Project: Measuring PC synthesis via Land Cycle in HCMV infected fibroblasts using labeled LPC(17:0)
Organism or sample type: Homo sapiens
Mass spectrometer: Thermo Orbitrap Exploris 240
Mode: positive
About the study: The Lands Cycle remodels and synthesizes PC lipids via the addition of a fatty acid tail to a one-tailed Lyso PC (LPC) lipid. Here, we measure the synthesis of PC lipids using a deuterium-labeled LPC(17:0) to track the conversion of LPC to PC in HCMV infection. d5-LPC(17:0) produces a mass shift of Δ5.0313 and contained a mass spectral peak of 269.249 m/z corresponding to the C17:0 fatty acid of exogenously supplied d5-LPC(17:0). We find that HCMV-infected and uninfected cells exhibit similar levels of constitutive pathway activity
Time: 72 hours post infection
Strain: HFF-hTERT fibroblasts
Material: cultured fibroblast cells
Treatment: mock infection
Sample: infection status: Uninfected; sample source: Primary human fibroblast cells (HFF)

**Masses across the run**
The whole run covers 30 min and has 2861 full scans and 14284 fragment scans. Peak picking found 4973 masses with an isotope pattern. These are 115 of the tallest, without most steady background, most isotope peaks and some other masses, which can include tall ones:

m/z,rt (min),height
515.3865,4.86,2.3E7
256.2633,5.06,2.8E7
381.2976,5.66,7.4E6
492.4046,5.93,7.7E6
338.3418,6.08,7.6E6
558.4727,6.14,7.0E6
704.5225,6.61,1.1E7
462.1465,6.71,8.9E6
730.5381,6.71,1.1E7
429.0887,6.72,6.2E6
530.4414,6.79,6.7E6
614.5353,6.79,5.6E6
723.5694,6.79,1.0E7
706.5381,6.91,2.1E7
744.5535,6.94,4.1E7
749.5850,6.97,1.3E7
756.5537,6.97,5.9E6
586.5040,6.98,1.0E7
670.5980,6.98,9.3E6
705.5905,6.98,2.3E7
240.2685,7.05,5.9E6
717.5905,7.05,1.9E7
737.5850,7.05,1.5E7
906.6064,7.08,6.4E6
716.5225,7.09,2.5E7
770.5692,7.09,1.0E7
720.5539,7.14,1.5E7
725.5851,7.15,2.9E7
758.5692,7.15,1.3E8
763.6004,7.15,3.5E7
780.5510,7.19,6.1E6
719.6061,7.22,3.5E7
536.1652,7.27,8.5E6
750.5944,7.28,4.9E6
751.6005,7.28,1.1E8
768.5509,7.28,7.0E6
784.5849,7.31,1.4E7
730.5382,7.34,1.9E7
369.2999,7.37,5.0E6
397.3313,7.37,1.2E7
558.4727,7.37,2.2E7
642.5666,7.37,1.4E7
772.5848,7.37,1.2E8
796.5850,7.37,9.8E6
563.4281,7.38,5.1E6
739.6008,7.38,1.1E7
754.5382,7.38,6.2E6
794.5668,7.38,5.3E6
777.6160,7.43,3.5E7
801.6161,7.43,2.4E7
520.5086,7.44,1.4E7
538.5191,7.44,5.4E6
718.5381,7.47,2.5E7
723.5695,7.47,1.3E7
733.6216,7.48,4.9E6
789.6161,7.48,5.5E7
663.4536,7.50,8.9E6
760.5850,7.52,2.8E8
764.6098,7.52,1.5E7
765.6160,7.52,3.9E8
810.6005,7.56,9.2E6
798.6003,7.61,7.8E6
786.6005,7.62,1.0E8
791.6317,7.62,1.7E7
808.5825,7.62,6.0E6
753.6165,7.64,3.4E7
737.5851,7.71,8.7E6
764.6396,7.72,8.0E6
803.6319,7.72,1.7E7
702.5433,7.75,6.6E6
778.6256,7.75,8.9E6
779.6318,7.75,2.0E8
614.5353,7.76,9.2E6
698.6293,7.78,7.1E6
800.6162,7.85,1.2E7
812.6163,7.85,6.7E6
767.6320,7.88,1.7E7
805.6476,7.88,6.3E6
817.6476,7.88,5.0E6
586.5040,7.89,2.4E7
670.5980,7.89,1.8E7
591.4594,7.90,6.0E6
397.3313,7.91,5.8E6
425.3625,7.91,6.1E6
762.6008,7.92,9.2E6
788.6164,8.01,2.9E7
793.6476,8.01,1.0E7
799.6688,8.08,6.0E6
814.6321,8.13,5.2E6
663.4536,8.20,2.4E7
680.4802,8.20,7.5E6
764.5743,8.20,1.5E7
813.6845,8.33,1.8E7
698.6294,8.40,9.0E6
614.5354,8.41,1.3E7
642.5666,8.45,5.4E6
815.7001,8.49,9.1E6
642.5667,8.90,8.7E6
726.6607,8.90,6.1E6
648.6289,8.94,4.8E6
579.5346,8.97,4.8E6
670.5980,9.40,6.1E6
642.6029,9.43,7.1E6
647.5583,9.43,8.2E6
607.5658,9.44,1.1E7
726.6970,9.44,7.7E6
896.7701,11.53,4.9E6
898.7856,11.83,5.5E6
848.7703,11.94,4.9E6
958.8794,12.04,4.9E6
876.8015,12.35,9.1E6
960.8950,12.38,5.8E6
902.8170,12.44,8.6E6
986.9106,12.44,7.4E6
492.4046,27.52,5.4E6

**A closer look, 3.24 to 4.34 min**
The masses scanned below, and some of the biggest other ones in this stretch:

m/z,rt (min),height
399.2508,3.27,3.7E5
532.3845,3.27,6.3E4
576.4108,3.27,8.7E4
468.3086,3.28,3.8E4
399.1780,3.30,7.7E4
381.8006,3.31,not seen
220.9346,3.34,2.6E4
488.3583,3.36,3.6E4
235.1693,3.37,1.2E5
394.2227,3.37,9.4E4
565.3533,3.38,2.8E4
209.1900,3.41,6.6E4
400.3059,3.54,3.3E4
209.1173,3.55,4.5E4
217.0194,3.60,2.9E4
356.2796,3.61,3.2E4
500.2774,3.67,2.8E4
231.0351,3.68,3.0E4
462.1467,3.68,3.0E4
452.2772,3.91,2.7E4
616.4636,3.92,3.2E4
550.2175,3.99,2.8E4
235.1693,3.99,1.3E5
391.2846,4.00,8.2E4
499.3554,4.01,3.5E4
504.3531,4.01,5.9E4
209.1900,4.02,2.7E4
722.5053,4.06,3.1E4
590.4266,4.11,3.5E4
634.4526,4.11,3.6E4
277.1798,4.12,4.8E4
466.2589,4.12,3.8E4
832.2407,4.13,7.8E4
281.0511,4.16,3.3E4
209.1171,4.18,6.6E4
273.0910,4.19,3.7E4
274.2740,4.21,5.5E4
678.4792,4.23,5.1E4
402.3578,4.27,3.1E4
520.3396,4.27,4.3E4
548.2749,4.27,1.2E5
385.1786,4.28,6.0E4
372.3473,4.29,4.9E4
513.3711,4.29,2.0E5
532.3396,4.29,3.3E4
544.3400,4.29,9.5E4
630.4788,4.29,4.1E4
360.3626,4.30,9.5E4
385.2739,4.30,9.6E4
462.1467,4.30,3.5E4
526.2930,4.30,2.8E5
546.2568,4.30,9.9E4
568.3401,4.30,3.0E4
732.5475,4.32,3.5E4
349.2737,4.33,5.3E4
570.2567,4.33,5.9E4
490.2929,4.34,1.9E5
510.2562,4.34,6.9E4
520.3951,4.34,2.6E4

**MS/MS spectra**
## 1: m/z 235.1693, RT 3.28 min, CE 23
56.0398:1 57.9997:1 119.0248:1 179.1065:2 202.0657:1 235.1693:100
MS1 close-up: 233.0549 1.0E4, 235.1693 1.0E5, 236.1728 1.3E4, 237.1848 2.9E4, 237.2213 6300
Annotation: Composition C15H23O2+; not identified further.

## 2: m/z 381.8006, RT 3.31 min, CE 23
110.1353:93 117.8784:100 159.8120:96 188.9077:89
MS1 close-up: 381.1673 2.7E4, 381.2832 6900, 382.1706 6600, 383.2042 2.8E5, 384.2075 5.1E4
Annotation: Likely inorganic or metal-containing ion. Estimated probability 0.65.

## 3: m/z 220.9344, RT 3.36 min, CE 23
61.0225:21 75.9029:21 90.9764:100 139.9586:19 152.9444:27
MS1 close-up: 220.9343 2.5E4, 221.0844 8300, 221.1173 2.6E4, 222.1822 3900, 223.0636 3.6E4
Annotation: Likely inorganic or metal-containing ion. Estimated probability 0.65. The spectrum may be mixed.

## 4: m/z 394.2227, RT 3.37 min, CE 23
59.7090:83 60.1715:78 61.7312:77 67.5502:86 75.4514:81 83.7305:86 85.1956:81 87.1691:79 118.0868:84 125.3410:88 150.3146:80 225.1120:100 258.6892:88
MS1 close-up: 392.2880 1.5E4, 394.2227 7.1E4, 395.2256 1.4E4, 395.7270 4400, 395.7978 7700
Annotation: Ion formula probably C21H32NO6+. This ion alone may not settle the call. Some main peaks are unassigned, so the spectrum may be mixed.

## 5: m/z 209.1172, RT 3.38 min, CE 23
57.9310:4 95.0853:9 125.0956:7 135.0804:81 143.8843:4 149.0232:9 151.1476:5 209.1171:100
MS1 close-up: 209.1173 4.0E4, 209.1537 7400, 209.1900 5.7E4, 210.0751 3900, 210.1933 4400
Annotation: Composition C12H17O3+; not identified further. Estimated probability 0.96.
Peak formulas, by exact mass:
m/z 95.0853 C7H11+
m/z 125.0956 C8H13O+
m/z 135.0804 C9H11O+
m/z 209.1171 C12H17O3+ (precursor)

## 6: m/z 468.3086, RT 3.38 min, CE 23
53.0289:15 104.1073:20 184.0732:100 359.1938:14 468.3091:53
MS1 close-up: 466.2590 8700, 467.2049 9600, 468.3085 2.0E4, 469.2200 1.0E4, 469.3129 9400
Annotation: Composition C22H47NO7P+; not identified further. Estimated probability 1.00. Class: Glycerophospholipids.
Peak formulas, by exact mass:
m/z 104.1073 C5H14NO+
m/z 184.0732 C5H15NO4P+
m/z 468.3091 C22H47NO7P+ (precursor)

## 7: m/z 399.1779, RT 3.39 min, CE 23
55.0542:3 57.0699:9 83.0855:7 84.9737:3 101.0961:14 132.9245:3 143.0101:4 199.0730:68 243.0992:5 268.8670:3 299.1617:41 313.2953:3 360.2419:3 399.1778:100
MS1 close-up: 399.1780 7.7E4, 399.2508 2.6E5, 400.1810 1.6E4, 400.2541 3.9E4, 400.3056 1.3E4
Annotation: Ion formula probably C21H28NaO6+. This scan alone may not settle the call. Estimated probability 0.70. The spectrum may be mixed.
Peak formulas, by exact mass:
m/z 55.0542 C4H7+
m/z 57.0699 C4H9+
m/z 83.0855 C6H11+
m/z 101.0961 C6H13O+
m/z 143.0101 C7H4NaO2+
m/z 199.0730 C11H12NaO2+
m/z 243.0992 C13H16NaO3+
m/z 299.1617 C17H24NaO3+
m/z 399.1778 C21H28NaO6+ (precursor)

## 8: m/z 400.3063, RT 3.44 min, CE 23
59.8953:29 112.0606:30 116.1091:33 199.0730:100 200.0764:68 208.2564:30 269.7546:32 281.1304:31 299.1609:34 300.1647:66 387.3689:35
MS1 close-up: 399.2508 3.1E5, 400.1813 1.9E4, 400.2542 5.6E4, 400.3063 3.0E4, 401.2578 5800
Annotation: Ion formula probably C22H42NO5+. This scan alone may not settle the call. Some main peaks are unassigned, so the spectrum may be mixed. The spectrum may be mixed.

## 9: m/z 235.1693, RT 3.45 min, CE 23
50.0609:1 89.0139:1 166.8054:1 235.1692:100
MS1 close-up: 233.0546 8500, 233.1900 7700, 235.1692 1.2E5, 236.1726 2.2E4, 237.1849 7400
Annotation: Ion formula probably C15H23O2+. This scan alone may not settle the call.

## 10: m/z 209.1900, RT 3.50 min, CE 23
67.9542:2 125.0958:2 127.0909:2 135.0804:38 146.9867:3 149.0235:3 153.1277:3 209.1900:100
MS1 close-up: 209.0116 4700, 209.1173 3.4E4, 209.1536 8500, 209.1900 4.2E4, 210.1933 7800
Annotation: Likely formula C14H24O ([M+H]+, ion C14H25O+). The spectrum may be mixed.

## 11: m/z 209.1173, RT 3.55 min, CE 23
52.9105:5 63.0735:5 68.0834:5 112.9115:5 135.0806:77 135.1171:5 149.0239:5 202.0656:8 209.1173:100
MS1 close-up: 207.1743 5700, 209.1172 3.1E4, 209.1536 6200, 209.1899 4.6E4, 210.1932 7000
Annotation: Composition C12H17O3+; not identified further. This scan alone may not settle the call. Estimated probability 0.97. The spectrum may be mixed.
Peak formulas, by exact mass:
m/z 135.0806 C9H11O+
m/z 135.1171 C10H15+
m/z 209.1173 C12H17O3+ (precursor)

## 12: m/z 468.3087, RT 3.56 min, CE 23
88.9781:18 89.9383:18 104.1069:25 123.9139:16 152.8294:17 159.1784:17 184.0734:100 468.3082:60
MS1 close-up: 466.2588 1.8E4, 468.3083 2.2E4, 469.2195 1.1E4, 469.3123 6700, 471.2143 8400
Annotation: Lipid: LPC 14:0 (C22H46NO7P, [M+H]+).
Peak formulas, by exact mass:
m/z 104.1069 C5H14NO+
m/z 184.0734 C5H15NO4P+
m/z 468.3082 C22H47NO7P+ (precursor)

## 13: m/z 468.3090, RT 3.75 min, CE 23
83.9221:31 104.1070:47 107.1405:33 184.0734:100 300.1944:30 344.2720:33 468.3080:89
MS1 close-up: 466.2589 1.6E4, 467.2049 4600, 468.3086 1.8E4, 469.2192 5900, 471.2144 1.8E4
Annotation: LPC 14:0, C22H46NO7P, [M+H]+; lysophosphatidylcholine by its class-specific fragments. Branching and the place of the chain on the backbone are not determined.
Peak formulas, by exact mass:
m/z 104.1070 C5H14NO+
m/z 184.0734 C5H15NO4P+
m/z 468.3080 C22H47NO7P+ (precursor)

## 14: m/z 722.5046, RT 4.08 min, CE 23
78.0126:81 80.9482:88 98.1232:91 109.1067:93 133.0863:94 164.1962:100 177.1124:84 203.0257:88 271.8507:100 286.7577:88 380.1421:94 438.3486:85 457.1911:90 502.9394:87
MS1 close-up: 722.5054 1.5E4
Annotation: Ion formula probably C37H72NO12+. This scan alone may not settle the call. Some main peaks are unassigned, so the spectrum may be mixed.

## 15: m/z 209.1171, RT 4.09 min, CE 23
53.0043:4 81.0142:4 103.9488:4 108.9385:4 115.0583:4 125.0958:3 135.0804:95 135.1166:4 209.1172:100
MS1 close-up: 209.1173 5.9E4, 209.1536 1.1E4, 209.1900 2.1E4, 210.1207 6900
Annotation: Composition C12H17O3+; not identified further. Estimated probability 0.96.
Peak formulas, by exact mass:
m/z 135.0804 C9H11O+
m/z 135.1166 C10H15+
m/z 209.1172 C12H17O3+ (precursor)

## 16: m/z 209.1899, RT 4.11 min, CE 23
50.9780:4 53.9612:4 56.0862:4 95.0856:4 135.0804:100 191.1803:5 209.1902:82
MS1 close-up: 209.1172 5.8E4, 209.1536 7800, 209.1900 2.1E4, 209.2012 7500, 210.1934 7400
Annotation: Ion formula probably C14H25O+. This scan alone may not settle the call. The spectrum may be mixed.

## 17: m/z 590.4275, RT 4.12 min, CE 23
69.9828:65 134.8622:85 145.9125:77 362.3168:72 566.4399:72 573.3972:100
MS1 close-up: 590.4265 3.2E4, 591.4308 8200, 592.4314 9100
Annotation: Ion formula probably C31H60NO9+. This scan alone may not settle the call.

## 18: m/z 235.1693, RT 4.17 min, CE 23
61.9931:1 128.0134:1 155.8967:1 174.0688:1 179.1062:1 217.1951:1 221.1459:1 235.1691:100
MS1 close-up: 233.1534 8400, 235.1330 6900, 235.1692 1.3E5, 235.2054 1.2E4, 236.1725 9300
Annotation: Likely formula C15H22O2 ([M+H]+, ion C15H23O2+).

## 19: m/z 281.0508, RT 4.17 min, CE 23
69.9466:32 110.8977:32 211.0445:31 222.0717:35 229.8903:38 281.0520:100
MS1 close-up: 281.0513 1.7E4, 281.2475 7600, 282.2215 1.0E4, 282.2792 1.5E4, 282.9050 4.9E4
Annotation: Likely inorganic or metal-containing ion. Estimated probability 0.65.

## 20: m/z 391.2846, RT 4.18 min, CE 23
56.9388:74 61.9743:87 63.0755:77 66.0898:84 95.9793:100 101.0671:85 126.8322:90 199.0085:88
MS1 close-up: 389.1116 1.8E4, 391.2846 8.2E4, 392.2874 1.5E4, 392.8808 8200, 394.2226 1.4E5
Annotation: Ion formula probably C24H39O4+. This scan alone may not settle the call. Some main peaks are unassigned, so the spectrum may be mixed.

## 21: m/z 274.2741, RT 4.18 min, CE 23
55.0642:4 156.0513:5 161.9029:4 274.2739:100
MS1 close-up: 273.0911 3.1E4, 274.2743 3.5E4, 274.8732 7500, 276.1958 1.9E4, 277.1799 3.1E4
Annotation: Ion formula probably C16H36NO2+.

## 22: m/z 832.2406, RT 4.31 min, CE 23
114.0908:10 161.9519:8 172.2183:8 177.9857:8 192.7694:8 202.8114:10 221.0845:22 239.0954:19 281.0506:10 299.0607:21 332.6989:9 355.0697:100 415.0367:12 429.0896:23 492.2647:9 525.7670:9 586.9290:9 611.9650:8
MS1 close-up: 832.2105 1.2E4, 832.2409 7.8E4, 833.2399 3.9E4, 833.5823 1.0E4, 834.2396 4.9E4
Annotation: Likely siloxane background ion. Estimated probability 0.95.

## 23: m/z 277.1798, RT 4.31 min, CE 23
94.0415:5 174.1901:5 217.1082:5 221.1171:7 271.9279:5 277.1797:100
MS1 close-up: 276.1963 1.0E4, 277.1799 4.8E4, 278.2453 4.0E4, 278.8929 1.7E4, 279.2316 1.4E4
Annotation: Ion formula probably C17H25O3+.

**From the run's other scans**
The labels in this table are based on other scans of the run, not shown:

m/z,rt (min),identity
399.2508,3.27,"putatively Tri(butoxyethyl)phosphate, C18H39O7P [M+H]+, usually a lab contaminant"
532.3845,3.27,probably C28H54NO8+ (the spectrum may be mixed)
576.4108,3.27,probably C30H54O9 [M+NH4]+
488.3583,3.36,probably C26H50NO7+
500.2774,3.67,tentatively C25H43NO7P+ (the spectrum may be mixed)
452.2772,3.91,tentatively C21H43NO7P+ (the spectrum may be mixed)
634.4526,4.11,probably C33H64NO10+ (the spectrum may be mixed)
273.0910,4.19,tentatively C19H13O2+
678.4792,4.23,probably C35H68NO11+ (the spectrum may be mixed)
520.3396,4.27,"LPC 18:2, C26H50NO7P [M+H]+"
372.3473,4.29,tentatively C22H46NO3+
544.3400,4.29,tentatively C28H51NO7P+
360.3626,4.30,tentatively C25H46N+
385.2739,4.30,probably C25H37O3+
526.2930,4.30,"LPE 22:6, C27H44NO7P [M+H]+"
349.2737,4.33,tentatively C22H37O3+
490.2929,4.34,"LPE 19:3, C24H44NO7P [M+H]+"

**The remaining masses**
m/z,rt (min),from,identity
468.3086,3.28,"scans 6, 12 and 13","LPC 14:0, C22H46NO7P [M+H]+"
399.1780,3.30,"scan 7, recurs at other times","tentatively C21H28NaO6+ (the spectrum may be mixed) (perhaps background, or a peak's tail)"
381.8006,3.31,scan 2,"probably an inorganic or metal-containing ion (not in the survey scan, so doubtful)"
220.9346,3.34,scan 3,probably an inorganic or metal-containing ion
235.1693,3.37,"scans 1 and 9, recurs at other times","probably C15H23O2+ (perhaps background, or a peak's tail)"
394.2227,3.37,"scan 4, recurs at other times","tentatively C21H32NO6+ (the spectrum may be mixed) (perhaps background, or a peak's tail)"
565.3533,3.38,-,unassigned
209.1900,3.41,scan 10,probably C14H24O [M+H]+ (the spectrum may be mixed)
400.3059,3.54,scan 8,tentatively C22H42NO5+ (the spectrum may be mixed)
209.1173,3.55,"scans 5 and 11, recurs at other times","C12H17O3+ (perhaps background, or a peak's tail)"
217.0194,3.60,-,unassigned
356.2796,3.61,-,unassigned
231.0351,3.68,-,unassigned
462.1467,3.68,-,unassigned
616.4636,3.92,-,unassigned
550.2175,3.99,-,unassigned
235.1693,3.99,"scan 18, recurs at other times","probably C15H22O2 [M+H]+ (perhaps background, or a peak's tail)"
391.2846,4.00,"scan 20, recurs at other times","tentatively C24H39O4+ (the spectrum may be mixed) (perhaps background, or a peak's tail)"
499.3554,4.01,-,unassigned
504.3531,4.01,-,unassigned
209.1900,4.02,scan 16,tentatively C14H25O+ (the spectrum may be mixed)
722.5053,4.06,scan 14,tentatively C37H72NO12+ (the spectrum may be mixed)
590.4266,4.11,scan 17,tentatively C31H60NO9+
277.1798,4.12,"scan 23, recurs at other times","tentatively C17H25O3+ (perhaps background, or a peak's tail)"
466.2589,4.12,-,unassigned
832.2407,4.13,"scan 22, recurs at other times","probably a siloxane background ion (perhaps background, or a peak's tail)"
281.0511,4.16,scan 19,probably an inorganic or metal-containing ion
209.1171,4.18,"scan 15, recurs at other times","C12H17O3+ (perhaps background, or a peak's tail)"
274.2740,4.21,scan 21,tentatively C16H36NO2+
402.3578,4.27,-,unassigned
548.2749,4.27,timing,probably [M+Na]+ of the molecule that gives 526.2930 (LPE 22:6)
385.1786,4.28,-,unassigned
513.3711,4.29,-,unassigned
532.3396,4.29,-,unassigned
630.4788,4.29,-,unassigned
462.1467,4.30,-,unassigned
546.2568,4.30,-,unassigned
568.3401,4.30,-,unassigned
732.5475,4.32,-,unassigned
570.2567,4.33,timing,probably [M+2Na-H]+ of the molecule that gives 526.2930 (LPE 22:6)
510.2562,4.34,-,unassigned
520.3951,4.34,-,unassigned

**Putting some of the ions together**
- At 4.30 min, 3 masses probably come from one molecule, LPE 22:6 (C27H44NO7P): 526.2930 [M+H]+, 548.2749 [M+Na]+ and 570.2567 [M+2Na-H]+.